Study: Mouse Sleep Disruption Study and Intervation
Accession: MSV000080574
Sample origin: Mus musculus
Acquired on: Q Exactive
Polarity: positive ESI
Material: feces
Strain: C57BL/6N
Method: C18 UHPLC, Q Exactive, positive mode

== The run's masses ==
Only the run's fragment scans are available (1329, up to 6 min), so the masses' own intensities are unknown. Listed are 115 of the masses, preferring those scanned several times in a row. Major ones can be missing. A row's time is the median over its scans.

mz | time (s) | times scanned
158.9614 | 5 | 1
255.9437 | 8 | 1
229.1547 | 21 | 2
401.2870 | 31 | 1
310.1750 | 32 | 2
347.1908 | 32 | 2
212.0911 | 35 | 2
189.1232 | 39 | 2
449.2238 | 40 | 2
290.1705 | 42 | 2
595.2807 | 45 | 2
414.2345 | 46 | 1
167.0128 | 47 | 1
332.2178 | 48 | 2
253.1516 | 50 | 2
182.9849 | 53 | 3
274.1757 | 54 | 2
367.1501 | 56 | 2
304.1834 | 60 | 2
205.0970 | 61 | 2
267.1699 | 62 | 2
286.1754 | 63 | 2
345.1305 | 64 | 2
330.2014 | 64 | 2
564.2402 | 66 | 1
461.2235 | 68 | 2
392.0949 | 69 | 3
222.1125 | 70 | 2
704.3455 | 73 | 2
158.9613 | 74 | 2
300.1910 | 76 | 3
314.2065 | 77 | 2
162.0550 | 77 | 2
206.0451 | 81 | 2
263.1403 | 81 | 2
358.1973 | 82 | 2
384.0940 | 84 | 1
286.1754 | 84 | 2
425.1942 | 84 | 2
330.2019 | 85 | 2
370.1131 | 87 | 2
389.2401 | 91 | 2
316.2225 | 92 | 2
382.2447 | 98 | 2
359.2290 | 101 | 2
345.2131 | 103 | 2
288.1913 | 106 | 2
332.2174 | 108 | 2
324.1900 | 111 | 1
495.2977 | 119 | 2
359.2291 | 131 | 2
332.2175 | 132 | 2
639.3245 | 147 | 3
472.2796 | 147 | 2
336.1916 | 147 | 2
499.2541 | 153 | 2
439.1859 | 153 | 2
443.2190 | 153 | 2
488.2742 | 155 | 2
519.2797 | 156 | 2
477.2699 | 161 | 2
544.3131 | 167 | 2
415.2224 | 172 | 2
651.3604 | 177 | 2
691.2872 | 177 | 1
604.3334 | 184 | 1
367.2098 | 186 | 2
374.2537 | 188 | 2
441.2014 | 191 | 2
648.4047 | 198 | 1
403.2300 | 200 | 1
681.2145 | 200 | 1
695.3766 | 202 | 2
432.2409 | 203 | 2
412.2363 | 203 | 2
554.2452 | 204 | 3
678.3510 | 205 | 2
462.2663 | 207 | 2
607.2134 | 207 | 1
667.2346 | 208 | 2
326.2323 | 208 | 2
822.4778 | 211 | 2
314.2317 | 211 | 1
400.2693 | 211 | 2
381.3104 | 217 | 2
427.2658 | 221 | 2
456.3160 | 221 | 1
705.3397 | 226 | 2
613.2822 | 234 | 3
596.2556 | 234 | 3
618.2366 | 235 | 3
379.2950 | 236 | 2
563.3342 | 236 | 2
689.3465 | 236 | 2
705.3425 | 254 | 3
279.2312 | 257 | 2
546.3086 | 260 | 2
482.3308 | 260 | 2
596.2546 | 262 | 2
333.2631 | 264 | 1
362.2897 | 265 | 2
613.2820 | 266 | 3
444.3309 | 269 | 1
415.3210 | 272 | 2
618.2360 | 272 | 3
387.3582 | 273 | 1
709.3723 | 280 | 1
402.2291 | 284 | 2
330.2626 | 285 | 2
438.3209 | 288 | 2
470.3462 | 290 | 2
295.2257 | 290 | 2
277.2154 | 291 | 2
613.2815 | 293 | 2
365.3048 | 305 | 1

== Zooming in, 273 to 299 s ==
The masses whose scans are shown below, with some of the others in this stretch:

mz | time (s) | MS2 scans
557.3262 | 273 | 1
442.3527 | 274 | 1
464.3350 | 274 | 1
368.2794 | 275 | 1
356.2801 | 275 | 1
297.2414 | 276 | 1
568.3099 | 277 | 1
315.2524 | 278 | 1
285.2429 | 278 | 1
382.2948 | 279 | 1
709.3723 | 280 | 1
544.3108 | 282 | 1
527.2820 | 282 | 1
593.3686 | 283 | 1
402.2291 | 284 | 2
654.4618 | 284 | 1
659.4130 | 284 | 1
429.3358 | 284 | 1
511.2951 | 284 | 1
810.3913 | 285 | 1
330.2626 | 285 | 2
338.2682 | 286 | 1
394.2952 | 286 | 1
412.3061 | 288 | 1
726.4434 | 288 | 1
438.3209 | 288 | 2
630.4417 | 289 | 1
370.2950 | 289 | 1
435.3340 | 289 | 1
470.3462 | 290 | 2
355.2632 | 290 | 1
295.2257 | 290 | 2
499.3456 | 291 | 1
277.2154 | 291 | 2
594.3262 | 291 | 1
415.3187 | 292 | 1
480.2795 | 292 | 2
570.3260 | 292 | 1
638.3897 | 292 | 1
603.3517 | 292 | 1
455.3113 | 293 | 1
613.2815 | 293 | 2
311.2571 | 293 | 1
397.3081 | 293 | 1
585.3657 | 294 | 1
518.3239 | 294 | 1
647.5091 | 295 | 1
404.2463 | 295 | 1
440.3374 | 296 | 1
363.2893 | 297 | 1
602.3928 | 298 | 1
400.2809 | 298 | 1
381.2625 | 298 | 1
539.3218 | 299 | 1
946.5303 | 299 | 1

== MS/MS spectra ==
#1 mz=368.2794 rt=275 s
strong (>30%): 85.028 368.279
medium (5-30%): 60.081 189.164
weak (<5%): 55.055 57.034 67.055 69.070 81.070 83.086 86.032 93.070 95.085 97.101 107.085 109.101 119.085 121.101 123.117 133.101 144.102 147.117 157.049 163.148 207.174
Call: acylcarnitine; CAR 14:2; C21H37NO4; [M+H]+. The chain is known only by its carbons and double bonds.
Fragment ions: 368.279 C21H38NO4+ precursor; 189.164 C14H21+ (loss of C7H17NO4); 85.028 C4H5O2+; 81.070 C6H9+; 60.081 C3H10N+

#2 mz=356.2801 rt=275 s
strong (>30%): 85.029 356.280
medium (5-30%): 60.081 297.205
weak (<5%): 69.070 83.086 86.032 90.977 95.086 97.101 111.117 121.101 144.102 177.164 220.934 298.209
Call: CAR 13:1, C20H37NO4, [M+H]+; acylcarnitine by its class-specific fragments. The chain is known only by its carbons and double bonds.
Fragment ions: 356.280 C20H38NO4+ precursor; 297.205 C17H29O4+ (loss of C3H9N); 85.029 C4H5O2+; 60.081 C3H10N+

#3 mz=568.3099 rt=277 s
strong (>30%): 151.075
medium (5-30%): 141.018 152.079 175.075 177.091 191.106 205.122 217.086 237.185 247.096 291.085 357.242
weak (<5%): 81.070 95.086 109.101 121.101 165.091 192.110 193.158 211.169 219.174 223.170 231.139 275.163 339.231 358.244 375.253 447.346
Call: Ion C29H46NO10+, likely [M+NH4]+ of C29H42O10; structure open.
Fragment ions: 357.242 C23H33O3+; 339.231 C23H31O2+; 291.085 C15H15O6+; 247.096 C14H15O4+; 237.185 C15H25O2+; 217.086 C13H13O3+; 205.122 C13H17O2+; 191.106 C12H15O2+; 177.091 C11H13O2+; 175.075 C11H11O2+; 165.091 C10H13O2+; 151.075 C9H11O2+; 141.018 C6H5O4+

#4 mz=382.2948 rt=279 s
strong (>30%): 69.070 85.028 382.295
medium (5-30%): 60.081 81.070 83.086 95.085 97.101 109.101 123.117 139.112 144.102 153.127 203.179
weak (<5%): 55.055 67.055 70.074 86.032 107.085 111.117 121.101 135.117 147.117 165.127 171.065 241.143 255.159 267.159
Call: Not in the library, but it fragments like CAR 18:2 offset by -42.0470 = -C3H6. Ion C22H40NO4+, neutral C22H39NO4. Probably C3H6 fewer (shorter chain); the site is not known. The scaffold is a hypothesis.
Fragment ions: 382.295 C22H40NO4+ precursor; 203.179 C15H23+ (loss of C7H17NO4); 147.117 C11H15+; 144.102 C7H14NO2+; 123.117 C9H15+; 121.101 C9H13+; 111.117 C8H15+; 109.101 C8H13+; 97.101 C7H13+; 95.085 C7H11+; 85.028 C4H5O2+; 83.086 C6H11+; 81.070 C6H9+; 69.070 C5H9+; 67.055 C5H7+; 60.081 C3H10N+; 55.055 C4H7+

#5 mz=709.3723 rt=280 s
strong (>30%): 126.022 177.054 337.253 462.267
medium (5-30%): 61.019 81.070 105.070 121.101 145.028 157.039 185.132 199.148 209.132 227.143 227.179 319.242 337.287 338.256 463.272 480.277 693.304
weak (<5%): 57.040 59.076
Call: Ion C36H57N2O10S+, likely [M+NH4]+ of C36H53NO10S; structure open. Class: Steroids and steroid derivatives.
Fragment ions: 227.179 C17H23+; 227.143 C16H19O+; 199.148 C15H19+; 185.132 C14H17+; 177.054 C10H9O3+; 157.039 C9H5N2O+; 145.028 C9H5O2+; 126.022 C2H8NO3S+; 121.101 C9H13+; 105.070 C8H9+; 81.070 C6H9+

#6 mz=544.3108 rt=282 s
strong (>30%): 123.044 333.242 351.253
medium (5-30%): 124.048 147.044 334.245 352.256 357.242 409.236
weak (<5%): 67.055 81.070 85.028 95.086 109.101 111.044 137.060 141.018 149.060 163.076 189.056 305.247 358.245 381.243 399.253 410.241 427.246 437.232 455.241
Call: Ion C27H46NO10+, likely [M+NH4]+ of C27H42O10; structure open.
Fragment ions: 409.236 C26H33O4+; 351.253 C21H35O4+ (loss of C6H11NO6); 333.242 C21H33O3+; 147.044 C9H7O2+; 123.044 C7H7O2+; 109.101 C8H13+; 95.086 C7H11+; 81.070 C6H9+
Possible structures for C27H42O10 [M+NH4]+ (probability): O=C(O)CCCCCCCCCCCCCCc1cc(O)cc(OC2OC(C(=O)O)C(O)C(O)C2O)c1 (in silico) (0.15); none of these (0.85)

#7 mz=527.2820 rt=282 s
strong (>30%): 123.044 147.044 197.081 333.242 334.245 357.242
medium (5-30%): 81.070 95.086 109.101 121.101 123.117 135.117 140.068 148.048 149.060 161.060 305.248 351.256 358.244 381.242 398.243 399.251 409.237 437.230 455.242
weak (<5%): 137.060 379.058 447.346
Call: Appears at about the same time as scan 6, and together they fit one molecule, C27H42O10, as [M+NH4]+ there and [M+H]+ here. That would make the ion C27H43O10+.
Fragment ions: 455.242 C27H35O6+; 437.230 C27H33O5+; 409.237 C26H33O4+; 399.251 C25H35O4+; 381.242 C25H33O3+; 357.242 C23H33O3+ (loss of C4H10O7); 333.242 C21H33O3+ (loss of C6H10O7); 305.248 C20H33O2+; 197.081 C10H13O4+; 161.060 C10H9O2+; 149.060 C9H9O2+; 147.044 C9H7O2+; 137.060 C8H9O2+; 135.117 C10H15+; 123.117 C9H15+; 123.044 C7H7O2+; 121.101 C9H13+; 109.101 C8H13+; 95.086 C7H11+; 81.070 C6H9+
Possible structures for C27H42O10 [M+H]+ (probability): O=C(O)CCCCCCCCCCCCCCc1cc(O)cc(OC2OC(C(=O)O)C(O)C(O)C2O)c1 (in silico) (0.15); none of these (0.85)

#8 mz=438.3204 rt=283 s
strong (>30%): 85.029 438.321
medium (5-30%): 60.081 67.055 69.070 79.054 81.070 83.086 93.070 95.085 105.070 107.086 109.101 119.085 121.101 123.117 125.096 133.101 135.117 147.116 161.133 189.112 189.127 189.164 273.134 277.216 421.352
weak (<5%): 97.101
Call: Fragments are those of a acylcarnitine. Mass fits CAR 18:3;O, C25H43NO5, as [M+H]+. Only the carbons, unsaturation and extra oxygens of the chain are known.
Fragment ions: 438.321 C25H44NO5+ precursor; 277.216 C18H29O2+ (loss of C7H15NO3); 189.164 C14H21+; 189.127 C13H17O+; 189.112 C9H17O4+; 161.133 C12H17+; 147.116 C11H15+; 135.117 C10H15+; 133.101 C10H13+; 125.096 C8H13O+; 123.117 C9H15+; 121.101 C9H13+; 119.085 C9H11+; 109.101 C8H13+; 107.086 C8H11+; 105.070 C8H9+; 97.101 C7H13+; 95.085 C7H11+; 93.070 C7H9+; 85.029 C4H5O2+; 83.086 C6H11+; 81.070 C6H9+; 79.054 C6H7+; 69.070 C5H9+; 67.055 C5H7+; 60.081 C3H10N+

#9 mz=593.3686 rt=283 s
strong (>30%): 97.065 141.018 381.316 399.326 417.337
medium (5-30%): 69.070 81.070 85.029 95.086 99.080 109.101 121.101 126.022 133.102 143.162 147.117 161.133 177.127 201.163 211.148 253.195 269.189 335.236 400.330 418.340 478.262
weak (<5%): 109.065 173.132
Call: Ion C33H53O9+, likely [M+H]+ of C33H52O9; structure open. Class: Steroids and steroid derivatives.
Fragment ions: 417.337 C27H45O3+ (loss of C6H8O6); 399.326 C27H43O2+ (loss of C6H10O7); 381.316 C27H41O+; 269.189 C19H25O+; 253.195 C19H25+; 211.148 C16H19+; 201.163 C15H21+; 177.127 C12H17O+; 173.132 C13H17+; 161.133 C12H17+; 147.117 C11H15+; 141.018 C6H5O4+; 133.102 C10H13+; 121.101 C9H13+; 109.101 C8H13+; 109.065 C7H9O+; 99.080 C6H11O+; 97.065 C6H9O+; 95.086 C7H11+; 85.029 C4H5O2+; 81.070 C6H9+; 69.070 C5H9+

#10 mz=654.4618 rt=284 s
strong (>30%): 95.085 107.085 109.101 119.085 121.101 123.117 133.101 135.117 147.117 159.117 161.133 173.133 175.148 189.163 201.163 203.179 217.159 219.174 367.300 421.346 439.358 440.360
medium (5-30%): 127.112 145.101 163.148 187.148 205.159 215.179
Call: Ion C36H64NO9+, likely [M+NH4]+ of C36H60O9; structure open.
Fragment ions: 219.174 C15H23O+; 217.159 C15H21O+; 215.179 C16H23+; 205.159 C14H21O+; 203.179 C15H23+; 201.163 C15H21+; 189.163 C14H21+; 187.148 C14H19+; 175.148 C13H19+; 173.133 C13H17+; 163.148 C12H19+; 161.133 C12H17+; 159.117 C12H15+; 147.117 C11H15+; 145.101 C11H13+; 135.117 C10H15+; 133.101 C10H13+; 127.112 C8H15O+; 123.117 C9H15+; 121.101 C9H13+; 119.085 C9H11+; 109.101 C8H13+; 107.085 C8H11+; 95.085 C7H11+

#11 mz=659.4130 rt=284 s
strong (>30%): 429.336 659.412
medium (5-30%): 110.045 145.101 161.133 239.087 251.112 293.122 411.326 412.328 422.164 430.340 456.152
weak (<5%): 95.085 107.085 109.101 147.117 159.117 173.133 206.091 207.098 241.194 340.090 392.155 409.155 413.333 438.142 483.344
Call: Appears at about the same time as scan 10, and together they fit one molecule, C36H60O9, as [M+NH4]+ there and [M+Na]+ here. The ion is then C36H60NaO9+.
Fragment ions: 659.412 C36H60NaO9+ precursor; 412.328 C26H45NaO2+•; 411.326 C28H43O2+; 251.112 C10H19O7+; 241.194 C18H25+; 239.087 C19H11+; 207.098 C10H16NaO3+; 173.133 C13H17+; 161.133 C12H17+; 159.117 C12H15+; 147.117 C11H15+; 145.101 C11H13+; 109.101 C8H13+; 107.085 C8H11+; 95.085 C7H11+

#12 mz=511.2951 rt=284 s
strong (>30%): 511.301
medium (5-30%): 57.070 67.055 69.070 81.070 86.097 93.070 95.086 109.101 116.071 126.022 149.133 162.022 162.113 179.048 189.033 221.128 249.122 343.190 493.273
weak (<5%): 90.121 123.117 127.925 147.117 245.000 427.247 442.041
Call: By mass alone: 149.133 C11H17+, 147.117 C11H15+, 123.117 C9H15+, 116.071 C5H10NO2+, 109.101 C8H13+, 95.086 C7H11+, 93.070 C7H9+, 86.097 C5H12N+, 81.070 C6H9+, 69.070 C5H9+, 67.055 C5H7+, 57.070 C4H9+. Commonly read as 86.097 (leucine or isoleucine immonium), though other structures fit.

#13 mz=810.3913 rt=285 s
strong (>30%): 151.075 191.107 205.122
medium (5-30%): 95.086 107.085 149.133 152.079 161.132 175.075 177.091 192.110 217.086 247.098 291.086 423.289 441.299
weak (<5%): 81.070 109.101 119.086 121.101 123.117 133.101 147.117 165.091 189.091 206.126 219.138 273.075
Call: By mass alone: 161.132 C12H17+, 149.133 C11H17+, 107.085 C8H11+, 95.086 C7H11+.

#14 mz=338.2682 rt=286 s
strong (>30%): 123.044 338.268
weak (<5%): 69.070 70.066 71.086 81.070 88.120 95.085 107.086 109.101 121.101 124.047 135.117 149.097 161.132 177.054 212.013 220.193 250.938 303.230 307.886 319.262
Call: The ion is C20H36NO3+.
Fragment ions: 338.268 C20H36NO3+ precursor; 303.230 C20H31O2+ (loss of H2O + NH3); 161.132 C12H17+ (loss of C8H19NO3); 135.117 C10H15+; 123.044 C7H7O2+; 121.101 C9H13+; 109.101 C8H13+; 107.086 C8H11+; 95.085 C7H11+; 81.070 C6H9+; 71.086 C5H11+; 69.070 C5H9+

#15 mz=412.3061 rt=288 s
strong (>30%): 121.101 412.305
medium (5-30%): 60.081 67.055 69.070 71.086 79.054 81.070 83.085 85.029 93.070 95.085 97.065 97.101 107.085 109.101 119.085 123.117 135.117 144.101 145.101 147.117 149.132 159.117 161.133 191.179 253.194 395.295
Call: Lipid: CAR 16:2;O (C23H41NO5, [M+H]+).
Fragment ions: 412.305 C23H42NO5+ precursor; 191.179 C14H23+; 161.133 C12H17+; 159.117 C12H15+; 149.132 C11H17+; 147.117 C11H15+; 145.101 C11H13+; 144.101 C7H14NO2+; 135.117 C10H15+; 123.117 C9H15+; 121.101 C9H13+; 119.085 C9H11+; 109.101 C8H13+; 107.085 C8H11+; 97.101 C7H13+; 97.065 C6H9O+; 95.085 C7H11+; 93.070 C7H9+; 85.029 C4H5O2+; 83.085 C6H11+; 81.070 C6H9+; 79.054 C6H7+; 71.086 C5H11+; 69.070 C5H9+; 67.055 C5H7+; 60.081 C3H10N+

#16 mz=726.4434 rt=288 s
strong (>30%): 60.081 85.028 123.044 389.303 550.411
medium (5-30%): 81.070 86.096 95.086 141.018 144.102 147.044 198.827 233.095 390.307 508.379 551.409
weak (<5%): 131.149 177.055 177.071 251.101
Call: Neutral losses: C6H8O6 to 550.411. By mass alone: 95.086 C7H11+, 86.096 C5H12N+, 85.028 C4H5O2+, 81.070 C6H9+, 60.081 C3H10N+. Commonly read as 85.028 (the acylcarnitine marker), though other structures fit. Ranked ion formulas (unconfirmed): C38H64NO12+ 0.27.

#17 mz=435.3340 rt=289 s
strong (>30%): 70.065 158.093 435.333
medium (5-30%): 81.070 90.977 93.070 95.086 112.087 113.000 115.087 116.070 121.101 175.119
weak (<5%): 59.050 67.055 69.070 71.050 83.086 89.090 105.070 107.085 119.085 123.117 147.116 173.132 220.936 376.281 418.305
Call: Ion C24H43N4O3+, likely [M+H]+ of C24H42N4O3; structure open. Class: Carboxylic acids and derivatives.
Fragment ions: 435.333 C24H43N4O3+ precursor; 418.305 C24H40N3O3+ (loss of NH3); 376.281 C21H36N4O2+•; 175.119 C6H15N4O2+; 173.132 C13H17+; 158.093 C6H12N3O2+; 147.116 C11H15+; 123.117 C9H15+; 121.101 C9H13+; 119.085 C9H11+; 116.070 C5H10NO2+; 115.087 C5H11N2O+; 112.087 C5H10N3+; 107.085 C8H11+; 105.070 C8H9+; 95.086 C7H11+; 93.070 C7H9+; 83.086 C6H11+; 81.070 C6H9+; 71.050 C4H7O+; 70.065 C4H8N+; 69.070 C5H9+; 67.055 C5H7+; 59.050 C3H7O+

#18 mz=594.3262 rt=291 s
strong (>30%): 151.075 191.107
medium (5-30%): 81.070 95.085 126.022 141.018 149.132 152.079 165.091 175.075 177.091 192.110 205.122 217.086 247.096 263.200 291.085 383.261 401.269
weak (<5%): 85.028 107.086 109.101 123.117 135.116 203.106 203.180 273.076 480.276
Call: Ion C31H48NO10+, likely [M+NH4]+ of C31H44O10; structure open.
Fragment ions: 401.269 C25H37O4+ (loss of C6H11NO6); 291.085 C15H15O6+; 263.200 C17H27O2+; 247.096 C14H15O4+; 217.086 C13H13O3+; 205.122 C13H17O2+; 203.180 C15H23+; 191.107 C12H15O2+; 177.091 C11H13O2+; 175.075 C11H11O2+; 165.091 C10H13O2+; 151.075 C9H11O2+; 149.132 C11H17+; 141.018 C6H5O4+; 135.116 C10H15+; 123.117 C9H15+; 109.101 C8H13+; 95.085 C7H11+; 81.070 C6H9+

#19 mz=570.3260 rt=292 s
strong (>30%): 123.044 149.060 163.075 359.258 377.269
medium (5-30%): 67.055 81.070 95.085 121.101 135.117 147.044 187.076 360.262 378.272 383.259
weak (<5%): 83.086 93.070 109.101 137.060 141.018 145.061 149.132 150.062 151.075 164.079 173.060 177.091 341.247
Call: Ion C29H48NO10+, likely [M+NH4]+ of C29H44O10; structure open.
Fragment ions: 377.269 C23H37O4+ (loss of C6H11NO6); 359.258 C23H35O3+; 187.076 C12H11O2+; 177.091 C11H13O2+; 163.075 C10H11O2+; 149.060 C9H9O2+; 147.044 C9H7O2+; 141.018 C6H5O4+; 135.117 C10H15+; 123.044 C7H7O2+; 121.101 C9H13+; 95.085 C7H11+; 81.070 C6H9+; 67.055 C5H7+

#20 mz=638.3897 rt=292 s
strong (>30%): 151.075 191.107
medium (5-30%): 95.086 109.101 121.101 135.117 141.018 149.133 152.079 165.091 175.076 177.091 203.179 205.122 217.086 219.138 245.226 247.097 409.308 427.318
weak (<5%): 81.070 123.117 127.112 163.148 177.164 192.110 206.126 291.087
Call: Ion C34H56NO10+, likely [M+NH4]+ of C34H52O10; structure open. Class: Prenol lipids.
Fragment ions: 427.318 C28H43O3+; 409.308 C28H41O2+; 291.087 C15H15O6+; 247.097 C14H15O4+; 245.226 C18H29+; 219.138 C14H19O2+; 217.086 C13H13O3+; 205.122 C13H17O2+; 203.179 C15H23+; 191.107 C12H15O2+; 177.091 C11H13O2+; 175.076 C11H11O2+; 165.091 C10H13O2+; 151.075 C9H11O2+; 149.133 C11H17+; 141.018 C6H5O4+; 135.117 C10H15+; 123.117 C9H15+; 121.101 C9H13+; 109.101 C8H13+; 95.086 C7H11+; 81.070 C6H9+

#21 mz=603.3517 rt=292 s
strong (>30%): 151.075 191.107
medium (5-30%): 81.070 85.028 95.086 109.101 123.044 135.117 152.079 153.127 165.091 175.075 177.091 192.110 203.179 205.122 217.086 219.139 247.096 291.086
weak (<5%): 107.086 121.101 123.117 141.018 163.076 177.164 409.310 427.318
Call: Elutes with scan 20, and together they fit one molecule, C34H52O10, as [M+NH4]+ there and [M+H-H2O]+ here. That would make the ion C34H51O9+.
Fragment ions: 427.318 C28H43O3+ (loss of C6H8O6); 409.310 C28H41O2+ (loss of C6H10O7); 291.086 C15H15O6+; 247.096 C14H15O4+; 219.139 C14H19O2+; 217.086 C13H13O3+; 205.122 C13H17O2+; 203.179 C15H23+; 191.107 C12H15O2+; 177.164 C13H21+; 177.091 C11H13O2+; 175.075 C11H11O2+; 165.091 C10H13O2+; 163.076 C10H11O2+; 153.127 C10H17O+; 151.075 C9H11O2+; 141.018 C6H5O4+; 135.117 C10H15+; 123.117 C9H15+; 123.044 C7H7O2+; 121.101 C9H13+; 109.101 C8H13+; 107.086 C8H11+; 95.086 C7H11+; 85.028 C4H5O2+; 81.070 C6H9+

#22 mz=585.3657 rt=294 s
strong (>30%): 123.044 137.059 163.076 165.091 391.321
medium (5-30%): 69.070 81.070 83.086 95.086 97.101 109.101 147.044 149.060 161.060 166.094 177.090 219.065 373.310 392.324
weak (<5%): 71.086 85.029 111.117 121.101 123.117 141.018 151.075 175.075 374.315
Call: Ion C31H53O10+, likely [M+H]+ of C31H52O10; structure open.
Fragment ions: 391.321 C25H43O3+ (loss of C6H10O7); 373.310 C25H41O2+; 219.065 C12H11O4+; 177.090 C11H13O2+; 165.091 C10H13O2+; 163.076 C10H11O2+; 161.060 C10H9O2+; 151.075 C9H11O2+; 149.060 C9H9O2+; 147.044 C9H7O2+; 137.059 C8H9O2+; 123.117 C9H15+; 123.044 C7H7O2+; 109.101 C8H13+; 97.101 C7H13+; 95.086 C7H11+; 83.086 C6H11+; 81.070 C6H9+; 69.070 C5H9+

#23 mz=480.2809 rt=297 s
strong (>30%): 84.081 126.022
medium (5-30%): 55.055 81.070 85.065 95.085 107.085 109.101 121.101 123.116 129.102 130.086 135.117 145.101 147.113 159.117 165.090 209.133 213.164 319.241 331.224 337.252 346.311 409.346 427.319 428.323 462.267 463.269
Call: By mass alone: 159.117 C12H15+, 145.101 C11H13+, 135.117 C10H15+, 123.116 C9H15+, 121.101 C9H13+, 109.101 C8H13+, 107.085 C8H11+, 95.085 C7H11+, 84.081 C5H10N+, 81.070 C6H9+, 55.055 C4H7+. Commonly read as 84.081 (lysine or pipecolate immonium), though other structures fit. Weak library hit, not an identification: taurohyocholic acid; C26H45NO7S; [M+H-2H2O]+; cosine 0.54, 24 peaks.

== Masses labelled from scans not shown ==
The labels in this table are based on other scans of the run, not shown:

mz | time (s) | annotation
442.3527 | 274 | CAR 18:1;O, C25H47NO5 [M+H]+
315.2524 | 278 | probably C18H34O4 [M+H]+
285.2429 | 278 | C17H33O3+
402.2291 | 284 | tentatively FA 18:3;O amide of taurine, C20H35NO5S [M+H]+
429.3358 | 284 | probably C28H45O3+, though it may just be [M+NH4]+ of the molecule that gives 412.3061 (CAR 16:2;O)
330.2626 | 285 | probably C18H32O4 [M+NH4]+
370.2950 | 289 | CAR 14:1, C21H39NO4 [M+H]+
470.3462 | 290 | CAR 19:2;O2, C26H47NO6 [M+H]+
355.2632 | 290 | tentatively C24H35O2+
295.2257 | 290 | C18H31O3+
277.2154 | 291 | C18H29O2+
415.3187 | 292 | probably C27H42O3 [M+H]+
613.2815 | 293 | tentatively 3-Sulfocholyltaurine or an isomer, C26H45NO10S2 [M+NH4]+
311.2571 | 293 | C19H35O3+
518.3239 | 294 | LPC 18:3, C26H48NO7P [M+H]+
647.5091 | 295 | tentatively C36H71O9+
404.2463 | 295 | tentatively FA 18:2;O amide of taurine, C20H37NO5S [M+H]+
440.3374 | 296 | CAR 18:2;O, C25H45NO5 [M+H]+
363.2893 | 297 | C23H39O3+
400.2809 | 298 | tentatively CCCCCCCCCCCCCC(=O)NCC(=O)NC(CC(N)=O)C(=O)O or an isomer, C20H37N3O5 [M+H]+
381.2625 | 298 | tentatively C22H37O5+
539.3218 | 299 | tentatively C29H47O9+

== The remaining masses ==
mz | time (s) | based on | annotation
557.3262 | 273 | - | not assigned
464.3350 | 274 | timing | probably [M+Na]+ of the molecule that gives 442.3527 (CAR 18:1;O)
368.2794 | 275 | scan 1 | CAR 14:2, C21H37NO4 [M+H]+
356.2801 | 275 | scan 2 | CAR 13:1, C20H37NO4 [M+H]+
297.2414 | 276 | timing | probably [M+H-H2O]+ of the molecule that gives 315.2524 (C18H34O4)
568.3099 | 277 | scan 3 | probably C29H42O10 [M+NH4]+
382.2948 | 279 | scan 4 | C22H40NO4+
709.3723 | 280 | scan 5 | probably C36H53NO10S [M+NH4]+
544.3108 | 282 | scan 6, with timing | probably [M+NH4]+ of the molecule that gives 527.2820 (C27H42O10)
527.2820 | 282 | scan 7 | probably C27H42O10 [M+H]+
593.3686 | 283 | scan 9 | probably C33H52O9 [M+H]+
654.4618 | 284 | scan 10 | probably C36H60O9 [M+NH4]+
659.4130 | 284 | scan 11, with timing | probably [M+Na]+ of the molecule that gives 654.4618 (C36H60O9)
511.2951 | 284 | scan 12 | not assigned
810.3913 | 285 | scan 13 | not assigned
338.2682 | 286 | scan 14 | C20H36NO3+
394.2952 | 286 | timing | probably [M+H-H2O]+ of the molecule that gives 412.3061 (CAR 16:2;O)
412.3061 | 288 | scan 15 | CAR 16:2;O, C23H41NO5 [M+H]+
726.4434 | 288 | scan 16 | not assigned
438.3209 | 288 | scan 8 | CAR 18:3;O, C25H43NO5 [M+H]+
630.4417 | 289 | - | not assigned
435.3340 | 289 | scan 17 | probably C24H42N4O3 [M+H]+
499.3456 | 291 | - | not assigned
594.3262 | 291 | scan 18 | probably C31H44O10 [M+NH4]+
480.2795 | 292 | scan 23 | not assigned
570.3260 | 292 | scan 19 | probably C29H44O10 [M+NH4]+
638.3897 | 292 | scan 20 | probably C34H52O10 [M+NH4]+
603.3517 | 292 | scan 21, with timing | probably [M+H-H2O]+ of the molecule that gives 638.3897 (C34H52O10)
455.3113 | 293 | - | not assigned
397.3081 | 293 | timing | probably [M+H-H2O]+ of the molecule that gives 415.3187 (C27H42O3)
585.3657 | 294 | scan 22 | probably C31H52O10 [M+H]+
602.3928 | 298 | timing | probably [M+NH4]+ of the molecule that gives 585.3657 (C31H52O10)
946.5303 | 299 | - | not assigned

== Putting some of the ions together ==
- At 274 s, 2 masses probably come from one molecule, CAR 18:1;O (C25H47NO5): 442.3527 [M+H]+ and 464.3350 [M+Na]+.
- At 278 s, 2 masses probably come from one molecule, C18H34O4: 315.2524 [M+H]+ and 297.2414 [M+H-H2O]+.
- At 282 s, 2 masses probably come from one molecule, C27H42O10: 527.2820 [M+H]+ and 544.3108 [M+NH4]+.
- At 284 s, 2 masses probably come from one molecule, C36H60O9: 654.4618 [M+NH4]+ and 659.4130 [M+Na]+.
- At 288 s, 2 masses probably come from one molecule, CAR 16:2;O (C23H41NO5): 412.3061 [M+H]+ and 394.2952 [M+H-H2O]+.
- At 292 s, 2 masses probably come from one molecule, C27H42O3: 415.3187 [M+H]+ and 397.3081 [M+H-H2O]+.
- At 292 s, 2 masses probably come from one molecule, C34H52O10: 638.3897 [M+NH4]+ and 603.3517 [M+H-H2O]+.
- At 294 s, 2 masses probably come from one molecule, C31H52O10: 585.3657 [M+H]+ and 602.3928 [M+NH4]+.